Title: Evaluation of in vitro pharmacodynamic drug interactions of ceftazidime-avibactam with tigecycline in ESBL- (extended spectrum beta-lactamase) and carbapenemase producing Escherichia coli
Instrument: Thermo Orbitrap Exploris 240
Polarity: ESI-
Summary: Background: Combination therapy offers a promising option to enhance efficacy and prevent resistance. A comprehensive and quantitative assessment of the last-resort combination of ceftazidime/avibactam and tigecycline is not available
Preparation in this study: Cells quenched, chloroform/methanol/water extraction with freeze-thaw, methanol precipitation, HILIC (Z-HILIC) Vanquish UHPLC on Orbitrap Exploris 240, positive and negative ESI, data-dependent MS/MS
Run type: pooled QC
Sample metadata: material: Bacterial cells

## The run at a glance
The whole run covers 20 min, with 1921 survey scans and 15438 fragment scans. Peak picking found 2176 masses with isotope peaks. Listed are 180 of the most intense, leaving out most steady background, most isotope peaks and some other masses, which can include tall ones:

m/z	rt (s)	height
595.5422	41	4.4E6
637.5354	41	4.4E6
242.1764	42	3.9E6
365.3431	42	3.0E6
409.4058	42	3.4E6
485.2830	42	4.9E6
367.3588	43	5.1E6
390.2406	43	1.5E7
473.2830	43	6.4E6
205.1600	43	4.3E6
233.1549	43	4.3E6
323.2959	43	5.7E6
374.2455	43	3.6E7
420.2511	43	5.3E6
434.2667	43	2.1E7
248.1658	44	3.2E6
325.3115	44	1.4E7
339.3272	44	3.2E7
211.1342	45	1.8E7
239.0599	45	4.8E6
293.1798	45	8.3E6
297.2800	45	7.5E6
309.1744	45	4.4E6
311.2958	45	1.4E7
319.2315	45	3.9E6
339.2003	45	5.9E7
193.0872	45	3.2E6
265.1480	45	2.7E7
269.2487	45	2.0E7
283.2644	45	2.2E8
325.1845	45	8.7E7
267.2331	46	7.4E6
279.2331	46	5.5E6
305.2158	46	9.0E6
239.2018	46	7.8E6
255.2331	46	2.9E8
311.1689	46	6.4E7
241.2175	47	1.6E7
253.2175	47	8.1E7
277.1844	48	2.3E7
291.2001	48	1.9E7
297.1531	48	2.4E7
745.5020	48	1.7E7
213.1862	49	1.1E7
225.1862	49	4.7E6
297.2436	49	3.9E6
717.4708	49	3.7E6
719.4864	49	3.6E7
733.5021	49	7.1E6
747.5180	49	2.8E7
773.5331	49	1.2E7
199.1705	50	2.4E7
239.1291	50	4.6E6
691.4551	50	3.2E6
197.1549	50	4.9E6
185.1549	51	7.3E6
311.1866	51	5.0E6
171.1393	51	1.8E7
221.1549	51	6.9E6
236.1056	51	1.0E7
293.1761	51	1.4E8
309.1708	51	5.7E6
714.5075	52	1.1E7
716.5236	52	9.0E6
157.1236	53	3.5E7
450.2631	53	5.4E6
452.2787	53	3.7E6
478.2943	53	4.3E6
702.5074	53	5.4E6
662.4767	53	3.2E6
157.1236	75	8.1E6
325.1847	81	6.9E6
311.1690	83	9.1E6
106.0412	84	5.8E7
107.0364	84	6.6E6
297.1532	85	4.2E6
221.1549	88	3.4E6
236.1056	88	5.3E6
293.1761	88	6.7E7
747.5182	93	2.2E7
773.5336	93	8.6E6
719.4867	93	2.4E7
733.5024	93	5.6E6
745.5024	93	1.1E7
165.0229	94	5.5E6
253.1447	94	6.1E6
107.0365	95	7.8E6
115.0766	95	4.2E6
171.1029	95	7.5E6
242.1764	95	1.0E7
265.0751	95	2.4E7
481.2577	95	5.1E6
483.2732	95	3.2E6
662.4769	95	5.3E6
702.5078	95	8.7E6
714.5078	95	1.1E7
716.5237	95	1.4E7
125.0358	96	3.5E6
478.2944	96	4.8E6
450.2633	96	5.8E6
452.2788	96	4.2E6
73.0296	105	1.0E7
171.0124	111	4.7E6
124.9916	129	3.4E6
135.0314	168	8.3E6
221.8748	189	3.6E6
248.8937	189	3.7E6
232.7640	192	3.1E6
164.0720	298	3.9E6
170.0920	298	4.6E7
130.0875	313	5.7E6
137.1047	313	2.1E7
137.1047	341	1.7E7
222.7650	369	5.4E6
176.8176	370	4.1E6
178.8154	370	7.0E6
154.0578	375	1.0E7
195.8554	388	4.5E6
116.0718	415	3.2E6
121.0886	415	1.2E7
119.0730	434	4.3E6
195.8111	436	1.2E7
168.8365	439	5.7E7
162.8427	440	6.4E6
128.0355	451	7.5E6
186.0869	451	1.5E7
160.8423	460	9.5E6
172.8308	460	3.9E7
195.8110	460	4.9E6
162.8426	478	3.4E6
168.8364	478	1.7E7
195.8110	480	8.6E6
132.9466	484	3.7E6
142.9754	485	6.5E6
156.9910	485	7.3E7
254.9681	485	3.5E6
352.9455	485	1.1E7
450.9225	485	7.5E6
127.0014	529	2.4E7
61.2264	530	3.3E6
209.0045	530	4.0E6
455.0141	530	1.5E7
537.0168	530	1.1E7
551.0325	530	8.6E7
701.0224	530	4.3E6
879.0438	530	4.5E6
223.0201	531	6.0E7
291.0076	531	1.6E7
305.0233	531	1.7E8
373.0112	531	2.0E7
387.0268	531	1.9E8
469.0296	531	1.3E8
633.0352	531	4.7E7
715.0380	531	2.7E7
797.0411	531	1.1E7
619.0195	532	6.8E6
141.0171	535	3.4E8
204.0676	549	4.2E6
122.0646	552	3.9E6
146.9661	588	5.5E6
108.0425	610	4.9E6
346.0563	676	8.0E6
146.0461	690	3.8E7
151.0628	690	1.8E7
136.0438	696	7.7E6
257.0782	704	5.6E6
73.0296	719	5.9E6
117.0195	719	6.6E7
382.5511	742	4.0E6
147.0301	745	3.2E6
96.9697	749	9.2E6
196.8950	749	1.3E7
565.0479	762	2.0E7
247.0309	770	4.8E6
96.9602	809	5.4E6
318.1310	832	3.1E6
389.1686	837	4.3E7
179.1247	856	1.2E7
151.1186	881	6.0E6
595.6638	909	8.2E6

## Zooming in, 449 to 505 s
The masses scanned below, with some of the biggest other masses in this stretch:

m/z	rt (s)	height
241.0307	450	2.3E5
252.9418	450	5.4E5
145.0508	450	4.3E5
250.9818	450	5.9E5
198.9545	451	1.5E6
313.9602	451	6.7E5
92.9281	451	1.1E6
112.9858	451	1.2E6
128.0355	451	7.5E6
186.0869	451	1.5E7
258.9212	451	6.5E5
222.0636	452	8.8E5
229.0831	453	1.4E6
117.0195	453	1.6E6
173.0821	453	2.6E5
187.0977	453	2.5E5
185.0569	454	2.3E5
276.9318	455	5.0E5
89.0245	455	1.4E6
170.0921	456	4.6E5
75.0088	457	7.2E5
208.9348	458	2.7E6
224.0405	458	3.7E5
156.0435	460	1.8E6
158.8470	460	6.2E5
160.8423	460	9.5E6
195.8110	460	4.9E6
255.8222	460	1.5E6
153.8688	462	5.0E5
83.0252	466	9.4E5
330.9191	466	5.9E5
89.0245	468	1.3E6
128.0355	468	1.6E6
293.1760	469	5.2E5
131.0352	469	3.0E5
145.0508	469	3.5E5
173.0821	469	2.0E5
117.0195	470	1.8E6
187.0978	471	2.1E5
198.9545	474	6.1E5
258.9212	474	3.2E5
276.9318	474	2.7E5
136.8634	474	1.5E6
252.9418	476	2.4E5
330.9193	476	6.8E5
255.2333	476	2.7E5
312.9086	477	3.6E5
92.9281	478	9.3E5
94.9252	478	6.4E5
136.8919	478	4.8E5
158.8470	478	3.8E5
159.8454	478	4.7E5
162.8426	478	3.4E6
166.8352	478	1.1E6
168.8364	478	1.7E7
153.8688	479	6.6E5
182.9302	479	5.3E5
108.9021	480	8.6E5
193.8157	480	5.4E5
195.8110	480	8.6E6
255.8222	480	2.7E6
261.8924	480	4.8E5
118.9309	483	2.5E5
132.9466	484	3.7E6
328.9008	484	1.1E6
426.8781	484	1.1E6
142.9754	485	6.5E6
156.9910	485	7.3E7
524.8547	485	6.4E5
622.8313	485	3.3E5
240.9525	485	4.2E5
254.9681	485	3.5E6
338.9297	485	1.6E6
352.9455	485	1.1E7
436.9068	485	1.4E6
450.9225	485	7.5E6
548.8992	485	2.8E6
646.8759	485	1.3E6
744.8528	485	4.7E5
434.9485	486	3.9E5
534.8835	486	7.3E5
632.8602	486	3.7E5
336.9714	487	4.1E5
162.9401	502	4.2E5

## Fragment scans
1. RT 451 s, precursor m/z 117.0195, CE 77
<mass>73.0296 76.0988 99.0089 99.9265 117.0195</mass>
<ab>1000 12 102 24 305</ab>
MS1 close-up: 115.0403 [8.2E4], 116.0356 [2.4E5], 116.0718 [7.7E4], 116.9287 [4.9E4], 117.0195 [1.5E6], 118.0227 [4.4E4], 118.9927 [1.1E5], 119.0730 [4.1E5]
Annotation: Likely formula C4H6O4 ([M-H]-, ion C4H5O4-).
Peak assignments: m/z 117.0195 C4H5O4- precursor | m/z 99.0089 C4H3O3- | m/z 73.0296 C3H5O2-
Structure candidates for C4H6O4 [M-H]-, most likely first: Succinic acid, O=C(O)CCC(=O)O: 0.36 | something else: 0.64

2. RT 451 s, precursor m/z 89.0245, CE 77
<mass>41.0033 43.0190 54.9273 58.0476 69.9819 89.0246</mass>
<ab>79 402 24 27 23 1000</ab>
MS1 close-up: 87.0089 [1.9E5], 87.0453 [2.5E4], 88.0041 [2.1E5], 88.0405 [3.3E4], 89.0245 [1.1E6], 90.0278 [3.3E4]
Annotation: The ion is C3H5O3-.
Peak assignments: m/z 89.0246 C3H5O3- precursor | m/z 43.0190 C2H3O- | m/z 41.0033 C2HO-

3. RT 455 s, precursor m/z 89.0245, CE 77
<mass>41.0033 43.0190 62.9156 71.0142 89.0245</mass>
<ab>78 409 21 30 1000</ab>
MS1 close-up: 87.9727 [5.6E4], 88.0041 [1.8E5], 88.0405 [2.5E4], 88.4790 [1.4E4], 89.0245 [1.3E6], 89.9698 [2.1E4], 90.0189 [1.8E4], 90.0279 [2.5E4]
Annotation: The ion is C3H5O3-.
Peak assignments: m/z 89.0245 C3H5O3- precursor | m/z 71.0142 C3H3O2- | m/z 43.0190 C2H3O- | m/z 41.0033 C2HO-

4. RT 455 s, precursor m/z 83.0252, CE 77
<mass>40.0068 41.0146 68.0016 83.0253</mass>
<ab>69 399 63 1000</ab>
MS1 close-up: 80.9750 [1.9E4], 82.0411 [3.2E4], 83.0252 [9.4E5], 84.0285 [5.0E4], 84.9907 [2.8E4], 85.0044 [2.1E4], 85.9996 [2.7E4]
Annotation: Likely formula C3H4N2O ([M-H]-, ion C3H3N2O-).
Peak assignments: m/z 83.0253 C3H3N2O- precursor | m/z 68.0016 C2N2O-•
Structure candidates for C3H4N2O [M-H]-, most likely first: N-cyanoacetamide, CC(=O)NC#N: 0.43 | something else: 0.57

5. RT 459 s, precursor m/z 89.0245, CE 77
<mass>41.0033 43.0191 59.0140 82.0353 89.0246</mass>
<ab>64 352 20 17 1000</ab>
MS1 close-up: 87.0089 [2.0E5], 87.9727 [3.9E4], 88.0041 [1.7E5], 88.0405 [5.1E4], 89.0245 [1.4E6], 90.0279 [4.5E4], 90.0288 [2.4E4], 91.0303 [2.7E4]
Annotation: The ion is C3H5O3-.
Peak assignments: m/z 89.0246 C3H5O3- precursor | m/z 59.0140 C2H3O2- | m/z 43.0191 C2H3O- | m/z 41.0033 C2HO-

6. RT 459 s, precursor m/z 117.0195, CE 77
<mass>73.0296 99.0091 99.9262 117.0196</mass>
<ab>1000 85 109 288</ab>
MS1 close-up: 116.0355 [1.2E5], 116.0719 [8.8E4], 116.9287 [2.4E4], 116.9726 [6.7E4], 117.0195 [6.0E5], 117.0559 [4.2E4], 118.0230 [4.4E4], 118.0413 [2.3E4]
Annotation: Likely formula C4H6O4 ([M-H]-, ion C4H5O4-).
Peak assignments: m/z 117.0196 C4H5O4- precursor | m/z 99.0091 C4H3O3- | m/z 73.0296 C3H5O2-
Structure candidates for C4H6O4 [M-H]-, most likely first: Succinic acid, O=C(O)CCC(=O)O: 0.37 | something else: 0.63

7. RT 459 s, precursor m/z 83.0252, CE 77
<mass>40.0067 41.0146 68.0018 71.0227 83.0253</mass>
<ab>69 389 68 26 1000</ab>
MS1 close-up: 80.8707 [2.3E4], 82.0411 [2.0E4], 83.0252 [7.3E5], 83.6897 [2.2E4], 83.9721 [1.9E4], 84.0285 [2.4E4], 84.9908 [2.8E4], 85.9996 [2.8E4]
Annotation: Likely formula C3H4N2O ([M-H]-, ion C3H3N2O-).
Peak assignments: m/z 83.0253 C3H3N2O- precursor | m/z 68.0018 C2N2O-•
Structure candidates for C3H4N2O [M-H]-, most likely first: N-cyanoacetamide, CC(=O)NC#N: 0.43 | something else: 0.57

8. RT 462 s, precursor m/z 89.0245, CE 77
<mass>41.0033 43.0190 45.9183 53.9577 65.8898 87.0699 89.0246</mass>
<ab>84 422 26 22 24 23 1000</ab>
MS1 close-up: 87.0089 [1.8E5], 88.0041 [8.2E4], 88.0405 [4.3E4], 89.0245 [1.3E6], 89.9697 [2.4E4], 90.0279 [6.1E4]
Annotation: The ion is C3H5O3-. Likely class: Hydroxy acids and derivatives.
Peak assignments: m/z 89.0246 C3H5O3- precursor | m/z 43.0190 C2H3O- | m/z 41.0033 C2HO-

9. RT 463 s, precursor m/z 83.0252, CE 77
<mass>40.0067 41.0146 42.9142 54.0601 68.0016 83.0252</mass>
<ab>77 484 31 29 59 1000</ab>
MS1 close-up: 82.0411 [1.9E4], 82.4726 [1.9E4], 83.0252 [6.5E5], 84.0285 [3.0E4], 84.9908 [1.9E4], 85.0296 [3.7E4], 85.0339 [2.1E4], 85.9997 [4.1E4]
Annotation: Likely formula C3H4N2O ([M-H]-, ion C3H3N2O-).
Peak assignments: m/z 83.0252 C3H3N2O- precursor | m/z 68.0016 C2N2O-•
Structure candidates for C3H4N2O [M-H]-, most likely first: N-cyanoacetamide, CC(=O)NC#N: 0.43 | something else: 0.57

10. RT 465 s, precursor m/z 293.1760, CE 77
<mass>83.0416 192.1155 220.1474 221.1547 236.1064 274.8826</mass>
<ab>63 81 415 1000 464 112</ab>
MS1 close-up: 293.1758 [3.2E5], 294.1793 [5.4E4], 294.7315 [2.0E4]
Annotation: Formula only (level 4): ion C17H25O4-; adduct uncertain.
Peak assignments: m/z 236.1064 C13H16O4-• | m/z 221.1547 C14H21O2- | m/z 220.1474 C14H20O2-•

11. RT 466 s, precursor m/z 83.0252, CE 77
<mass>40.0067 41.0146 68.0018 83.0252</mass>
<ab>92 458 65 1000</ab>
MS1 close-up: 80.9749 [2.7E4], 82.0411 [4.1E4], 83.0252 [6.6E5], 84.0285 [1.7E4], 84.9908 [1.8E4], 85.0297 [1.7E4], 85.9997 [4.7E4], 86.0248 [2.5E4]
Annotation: Likely formula C3H4N2O ([M-H]-, ion C3H3N2O-).
Peak assignments: m/z 83.0252 C3H3N2O- precursor | m/z 68.0018 C2N2O-•
Structure candidates for C3H4N2O [M-H]-, most likely first: N-cyanoacetamide, CC(=O)NC#N: 0.43 | something else: 0.57

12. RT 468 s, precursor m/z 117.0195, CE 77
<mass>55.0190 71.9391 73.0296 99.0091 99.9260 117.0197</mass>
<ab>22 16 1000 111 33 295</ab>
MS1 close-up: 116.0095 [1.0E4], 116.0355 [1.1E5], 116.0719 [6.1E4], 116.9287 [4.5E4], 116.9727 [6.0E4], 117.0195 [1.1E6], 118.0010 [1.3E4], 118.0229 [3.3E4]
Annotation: Likely formula C4H6O4 ([M-H]-, ion C4H5O4-).
Peak assignments: m/z 117.0197 C4H5O4- precursor | m/z 99.0091 C4H3O3- | m/z 73.0296 C3H5O2-
Structure candidates for C4H6O4 [M-H]-, most likely first: Succinic acid, O=C(O)CCC(=O)O: 0.37 | something else: 0.63

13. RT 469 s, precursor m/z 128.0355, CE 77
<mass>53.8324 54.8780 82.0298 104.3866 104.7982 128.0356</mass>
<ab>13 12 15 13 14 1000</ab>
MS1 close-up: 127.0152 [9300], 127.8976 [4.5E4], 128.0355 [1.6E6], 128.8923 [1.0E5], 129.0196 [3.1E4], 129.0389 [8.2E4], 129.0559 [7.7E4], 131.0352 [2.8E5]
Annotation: The ion is C5H6NO3-. A better scan would help confirm this.

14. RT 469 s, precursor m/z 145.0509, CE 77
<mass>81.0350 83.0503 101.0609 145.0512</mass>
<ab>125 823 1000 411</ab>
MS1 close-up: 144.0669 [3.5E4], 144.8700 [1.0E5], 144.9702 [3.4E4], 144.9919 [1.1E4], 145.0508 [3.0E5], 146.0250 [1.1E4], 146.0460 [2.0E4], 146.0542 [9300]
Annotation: The ion is C6H9O4-. Likely class: Fatty Acyls.
Peak assignments: m/z 145.0512 C6H9O4- precursor | m/z 101.0609 C5H9O2- | m/z 83.0503 C5H7O- | m/z 81.0350 C5H5O-

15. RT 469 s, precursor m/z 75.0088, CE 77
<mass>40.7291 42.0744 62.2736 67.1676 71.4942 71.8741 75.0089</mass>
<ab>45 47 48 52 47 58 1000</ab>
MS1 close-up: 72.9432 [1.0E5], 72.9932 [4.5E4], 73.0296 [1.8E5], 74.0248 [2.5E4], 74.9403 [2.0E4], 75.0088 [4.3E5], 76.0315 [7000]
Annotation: The ion is C2H3O3-. A better scan would help confirm this.

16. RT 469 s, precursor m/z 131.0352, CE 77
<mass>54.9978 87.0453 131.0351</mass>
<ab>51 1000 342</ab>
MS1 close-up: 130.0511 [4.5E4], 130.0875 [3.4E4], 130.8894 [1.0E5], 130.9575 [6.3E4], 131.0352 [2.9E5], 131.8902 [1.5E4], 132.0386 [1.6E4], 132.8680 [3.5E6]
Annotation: Likely formula C5H8O4 ([M-H]-, ion C5H7O4-). A better scan would help confirm this.
Peak assignments: m/z 131.0351 C5H7O4- precursor | m/z 87.0453 C4H7O2-
Structure candidates for C5H8O4 [M-H]-, most likely first: Glutaric acid, O=C(O)CCCC(=O)O: 0.32 | 2-hydroxy-2-methyl-3-oxobutanoic acid, CC(=O)C(C)(O)C(=O)O: 0.08 | Methylsuccinic acid, CC(CC(=O)O)C(=O)O: 0.07 | something else: 0.53

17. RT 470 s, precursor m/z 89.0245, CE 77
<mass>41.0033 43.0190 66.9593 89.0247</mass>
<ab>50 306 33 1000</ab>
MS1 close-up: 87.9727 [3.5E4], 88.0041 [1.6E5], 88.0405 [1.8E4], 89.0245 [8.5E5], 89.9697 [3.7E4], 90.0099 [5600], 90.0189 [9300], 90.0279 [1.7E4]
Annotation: The ion is C3H5O3-.
Peak assignments: m/z 89.0247 C3H5O3- precursor | m/z 43.0190 C2H3O- | m/z 41.0033 C2HO-

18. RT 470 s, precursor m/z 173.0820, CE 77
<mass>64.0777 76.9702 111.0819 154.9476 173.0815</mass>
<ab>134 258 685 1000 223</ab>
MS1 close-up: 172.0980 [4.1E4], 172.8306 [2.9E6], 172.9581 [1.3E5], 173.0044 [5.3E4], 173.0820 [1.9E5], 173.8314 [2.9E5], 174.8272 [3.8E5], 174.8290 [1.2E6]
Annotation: Likely formula C8H14O4 ([M-H]-, ion C8H13O4-). The spectrum may be mixed.

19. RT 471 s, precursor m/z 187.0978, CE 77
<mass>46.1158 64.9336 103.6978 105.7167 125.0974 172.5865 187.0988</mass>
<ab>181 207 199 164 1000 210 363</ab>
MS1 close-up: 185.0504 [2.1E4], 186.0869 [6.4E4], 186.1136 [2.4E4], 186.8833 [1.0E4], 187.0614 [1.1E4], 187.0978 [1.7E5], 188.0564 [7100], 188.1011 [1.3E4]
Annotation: Likely formula C9H16O4 ([M-H]-, ion C9H15O4-). A better scan would help confirm this.
Peak assignments: m/z 187.0988 C9H15O4- precursor | m/z 125.0974 C8H13O-
Structure candidates for C9H16O4 [M-H]-, most likely first: Azelaic acid, O=C(O)CCCCCCCC(=O)O: 0.43 | something else: 0.57

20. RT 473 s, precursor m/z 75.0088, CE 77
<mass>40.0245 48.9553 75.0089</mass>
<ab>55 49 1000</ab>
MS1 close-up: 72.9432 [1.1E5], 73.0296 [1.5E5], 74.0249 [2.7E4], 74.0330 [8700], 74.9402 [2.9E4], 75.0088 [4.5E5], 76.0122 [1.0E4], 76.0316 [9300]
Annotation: The ion is C2H3O3-. A better scan would help confirm this.

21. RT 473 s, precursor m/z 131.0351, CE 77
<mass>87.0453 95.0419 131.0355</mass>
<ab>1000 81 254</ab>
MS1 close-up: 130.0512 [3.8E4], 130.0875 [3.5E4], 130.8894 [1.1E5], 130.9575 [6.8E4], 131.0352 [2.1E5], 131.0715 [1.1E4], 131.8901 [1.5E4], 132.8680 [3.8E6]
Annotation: The ion is C5H7O4-. A better scan would help confirm this.
Peak assignments: m/z 131.0355 C5H7O4- precursor | m/z 87.0453 C4H7O2-

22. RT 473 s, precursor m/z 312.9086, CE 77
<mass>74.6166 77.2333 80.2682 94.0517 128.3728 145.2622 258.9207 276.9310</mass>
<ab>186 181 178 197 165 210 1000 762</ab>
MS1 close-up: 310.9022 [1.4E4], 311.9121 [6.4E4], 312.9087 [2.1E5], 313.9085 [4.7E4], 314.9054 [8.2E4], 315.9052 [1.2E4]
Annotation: Reads as inorganic or metal-containing ion. A better scan would help confirm this.

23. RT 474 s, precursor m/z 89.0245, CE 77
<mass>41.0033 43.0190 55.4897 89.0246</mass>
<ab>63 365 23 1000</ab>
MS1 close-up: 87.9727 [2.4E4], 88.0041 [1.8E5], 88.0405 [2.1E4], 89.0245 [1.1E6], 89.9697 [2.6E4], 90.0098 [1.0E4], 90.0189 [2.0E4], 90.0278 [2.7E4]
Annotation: The ion is C3H5O3-.
Peak assignments: m/z 89.0246 C3H5O3- precursor | m/z 43.0190 C2H3O- | m/z 41.0033 C2HO-

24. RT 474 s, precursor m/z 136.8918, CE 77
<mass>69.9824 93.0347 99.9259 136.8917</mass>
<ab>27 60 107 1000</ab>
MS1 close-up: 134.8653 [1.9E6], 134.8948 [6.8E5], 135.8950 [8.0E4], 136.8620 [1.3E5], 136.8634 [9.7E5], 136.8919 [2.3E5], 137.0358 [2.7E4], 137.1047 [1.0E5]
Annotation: Reads as inorganic or metal-containing ion. A better scan would help confirm this. The spectrum may be mixed.

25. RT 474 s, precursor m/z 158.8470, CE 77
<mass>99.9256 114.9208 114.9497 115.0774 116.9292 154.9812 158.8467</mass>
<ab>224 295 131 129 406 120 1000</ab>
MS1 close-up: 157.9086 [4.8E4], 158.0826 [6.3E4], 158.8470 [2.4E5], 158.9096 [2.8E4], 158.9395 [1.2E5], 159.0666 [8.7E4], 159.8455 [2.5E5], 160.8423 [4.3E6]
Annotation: Reads as inorganic or metal-containing ion. The spectrum may be mixed.

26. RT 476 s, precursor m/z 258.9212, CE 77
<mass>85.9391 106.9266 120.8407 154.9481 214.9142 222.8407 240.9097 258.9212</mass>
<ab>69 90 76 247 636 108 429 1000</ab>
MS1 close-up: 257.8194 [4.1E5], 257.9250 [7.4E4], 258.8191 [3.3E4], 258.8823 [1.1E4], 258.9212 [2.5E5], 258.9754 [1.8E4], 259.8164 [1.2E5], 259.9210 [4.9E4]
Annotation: Reads as inorganic or metal-containing ion.

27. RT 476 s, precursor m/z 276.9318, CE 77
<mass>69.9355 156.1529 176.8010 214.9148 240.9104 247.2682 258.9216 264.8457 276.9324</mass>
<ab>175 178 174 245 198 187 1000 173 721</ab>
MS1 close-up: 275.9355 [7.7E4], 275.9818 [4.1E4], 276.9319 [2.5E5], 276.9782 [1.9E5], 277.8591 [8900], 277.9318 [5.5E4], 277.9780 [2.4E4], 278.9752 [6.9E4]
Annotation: Losses from the precursor: H2O to 258.9216, 2 H2O to 240.9104.

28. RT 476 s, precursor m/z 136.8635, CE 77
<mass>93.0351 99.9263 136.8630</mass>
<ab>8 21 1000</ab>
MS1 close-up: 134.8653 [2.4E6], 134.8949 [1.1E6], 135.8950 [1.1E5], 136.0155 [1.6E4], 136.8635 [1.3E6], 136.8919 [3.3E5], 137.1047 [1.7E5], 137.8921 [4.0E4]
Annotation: Reads as inorganic or metal-containing ion. A better scan would help confirm this.

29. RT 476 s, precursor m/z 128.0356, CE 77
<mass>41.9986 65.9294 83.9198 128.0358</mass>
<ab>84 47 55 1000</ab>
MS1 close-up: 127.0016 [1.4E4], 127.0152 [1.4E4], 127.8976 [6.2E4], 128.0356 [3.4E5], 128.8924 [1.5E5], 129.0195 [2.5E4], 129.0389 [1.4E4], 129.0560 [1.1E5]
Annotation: The ion is C5H6NO3-.

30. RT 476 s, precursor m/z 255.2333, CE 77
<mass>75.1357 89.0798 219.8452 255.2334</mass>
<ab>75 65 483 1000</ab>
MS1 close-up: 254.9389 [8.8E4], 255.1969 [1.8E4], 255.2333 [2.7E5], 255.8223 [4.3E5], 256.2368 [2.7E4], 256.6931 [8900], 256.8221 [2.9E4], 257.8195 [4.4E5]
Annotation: The ion is C16H31O2-. A better scan would help confirm this.

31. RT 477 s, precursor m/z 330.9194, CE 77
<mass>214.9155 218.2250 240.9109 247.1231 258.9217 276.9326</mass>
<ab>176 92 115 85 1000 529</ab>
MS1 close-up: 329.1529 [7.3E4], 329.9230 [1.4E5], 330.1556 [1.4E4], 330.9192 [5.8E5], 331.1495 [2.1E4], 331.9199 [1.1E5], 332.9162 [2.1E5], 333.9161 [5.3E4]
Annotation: Reads as inorganic or metal-containing ion.

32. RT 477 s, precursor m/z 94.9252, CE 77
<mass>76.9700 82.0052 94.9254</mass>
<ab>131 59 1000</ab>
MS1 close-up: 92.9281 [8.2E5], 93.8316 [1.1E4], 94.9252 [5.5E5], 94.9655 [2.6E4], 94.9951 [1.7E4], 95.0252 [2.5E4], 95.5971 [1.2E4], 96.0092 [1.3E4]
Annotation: Reads as inorganic or metal-containing ion. A better scan would help confirm this.

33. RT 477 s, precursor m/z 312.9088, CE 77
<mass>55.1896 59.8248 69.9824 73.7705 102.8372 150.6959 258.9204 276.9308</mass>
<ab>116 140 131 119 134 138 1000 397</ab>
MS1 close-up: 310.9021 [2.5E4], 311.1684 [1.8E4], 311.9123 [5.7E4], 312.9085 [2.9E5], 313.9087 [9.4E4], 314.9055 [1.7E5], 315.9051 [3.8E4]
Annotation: Reads as inorganic or metal-containing ion. A better scan would help confirm this.

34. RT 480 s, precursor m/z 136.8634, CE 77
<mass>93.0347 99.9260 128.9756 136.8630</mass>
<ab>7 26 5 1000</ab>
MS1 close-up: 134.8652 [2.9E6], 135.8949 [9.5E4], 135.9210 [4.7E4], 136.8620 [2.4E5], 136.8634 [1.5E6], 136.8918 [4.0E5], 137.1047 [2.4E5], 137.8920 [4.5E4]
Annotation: Reads as inorganic or metal-containing ion. A better scan would help confirm this.

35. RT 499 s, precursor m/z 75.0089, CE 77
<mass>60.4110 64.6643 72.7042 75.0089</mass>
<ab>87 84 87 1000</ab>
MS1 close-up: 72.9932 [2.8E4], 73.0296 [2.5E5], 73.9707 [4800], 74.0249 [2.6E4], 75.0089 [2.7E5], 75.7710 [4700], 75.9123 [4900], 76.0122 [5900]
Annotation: Ion formula probably C2H3O3-. A better scan would help confirm this.

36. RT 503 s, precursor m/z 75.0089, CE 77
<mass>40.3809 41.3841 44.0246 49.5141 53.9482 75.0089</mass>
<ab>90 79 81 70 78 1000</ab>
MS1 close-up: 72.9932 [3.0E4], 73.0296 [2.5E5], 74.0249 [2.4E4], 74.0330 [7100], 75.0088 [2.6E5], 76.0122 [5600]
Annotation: Ion formula probably C2H3O3-.

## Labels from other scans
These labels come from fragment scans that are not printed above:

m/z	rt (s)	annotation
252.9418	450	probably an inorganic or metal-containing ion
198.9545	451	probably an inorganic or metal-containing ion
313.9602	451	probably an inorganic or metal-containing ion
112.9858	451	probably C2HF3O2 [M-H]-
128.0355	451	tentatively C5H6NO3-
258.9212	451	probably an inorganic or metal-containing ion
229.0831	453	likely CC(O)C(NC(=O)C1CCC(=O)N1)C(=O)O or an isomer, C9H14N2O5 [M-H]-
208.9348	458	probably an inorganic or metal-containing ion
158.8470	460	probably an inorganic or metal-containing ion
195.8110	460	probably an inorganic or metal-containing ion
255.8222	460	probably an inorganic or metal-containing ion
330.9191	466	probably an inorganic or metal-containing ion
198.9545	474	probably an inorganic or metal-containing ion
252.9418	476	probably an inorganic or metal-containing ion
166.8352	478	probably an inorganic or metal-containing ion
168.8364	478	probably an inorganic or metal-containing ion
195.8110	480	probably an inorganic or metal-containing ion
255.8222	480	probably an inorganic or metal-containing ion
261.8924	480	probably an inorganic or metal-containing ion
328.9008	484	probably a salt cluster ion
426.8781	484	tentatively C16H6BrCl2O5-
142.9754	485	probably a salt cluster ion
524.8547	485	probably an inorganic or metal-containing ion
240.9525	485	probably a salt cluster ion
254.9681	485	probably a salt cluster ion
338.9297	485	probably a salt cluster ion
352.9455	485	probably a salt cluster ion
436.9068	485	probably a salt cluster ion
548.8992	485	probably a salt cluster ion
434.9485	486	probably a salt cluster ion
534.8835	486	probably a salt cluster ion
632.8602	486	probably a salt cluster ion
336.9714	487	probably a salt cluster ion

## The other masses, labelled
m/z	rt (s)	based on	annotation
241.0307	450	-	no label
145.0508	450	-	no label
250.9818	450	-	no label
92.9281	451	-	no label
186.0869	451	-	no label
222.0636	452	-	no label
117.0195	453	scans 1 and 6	probably C4H6O4 [M-H]-
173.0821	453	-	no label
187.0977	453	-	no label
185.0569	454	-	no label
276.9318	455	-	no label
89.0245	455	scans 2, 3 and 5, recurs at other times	C3H5O3- (perhaps background, or a peak's tail)
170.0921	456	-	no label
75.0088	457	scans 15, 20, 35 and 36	probably C2H3O3-
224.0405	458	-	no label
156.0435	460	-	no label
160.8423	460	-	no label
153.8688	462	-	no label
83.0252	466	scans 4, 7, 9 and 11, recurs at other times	probably C3H4N2O [M-H]- (perhaps background, or a peak's tail)
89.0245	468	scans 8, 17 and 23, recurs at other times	C3H5O3- (perhaps background, or a peak's tail)
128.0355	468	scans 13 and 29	probably C5H6NO3-
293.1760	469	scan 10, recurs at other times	C17H25O4- (perhaps background, or a peak's tail)
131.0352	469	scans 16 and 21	probably C5H8O4 [M-H]-
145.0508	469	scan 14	C6H9O4-
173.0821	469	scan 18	probably C8H14O4 [M-H]- (the spectrum may be mixed)
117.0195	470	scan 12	probably C4H6O4 [M-H]-
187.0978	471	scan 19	probably C9H16O4 [M-H]-
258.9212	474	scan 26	probably an inorganic or metal-containing ion
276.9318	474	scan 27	no label
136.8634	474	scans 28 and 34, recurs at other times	probably an inorganic or metal-containing ion (perhaps background, or a peak's tail)
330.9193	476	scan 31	probably an inorganic or metal-containing ion
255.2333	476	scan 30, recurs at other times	probably C16H31O2- (perhaps background, or a peak's tail)
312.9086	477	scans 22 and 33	probably an inorganic or metal-containing ion
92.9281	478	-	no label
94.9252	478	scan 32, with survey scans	probably an isotope peak of 92.9281
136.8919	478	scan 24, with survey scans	probably an isotope peak of 134.8948
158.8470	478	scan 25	probably an inorganic or metal-containing ion
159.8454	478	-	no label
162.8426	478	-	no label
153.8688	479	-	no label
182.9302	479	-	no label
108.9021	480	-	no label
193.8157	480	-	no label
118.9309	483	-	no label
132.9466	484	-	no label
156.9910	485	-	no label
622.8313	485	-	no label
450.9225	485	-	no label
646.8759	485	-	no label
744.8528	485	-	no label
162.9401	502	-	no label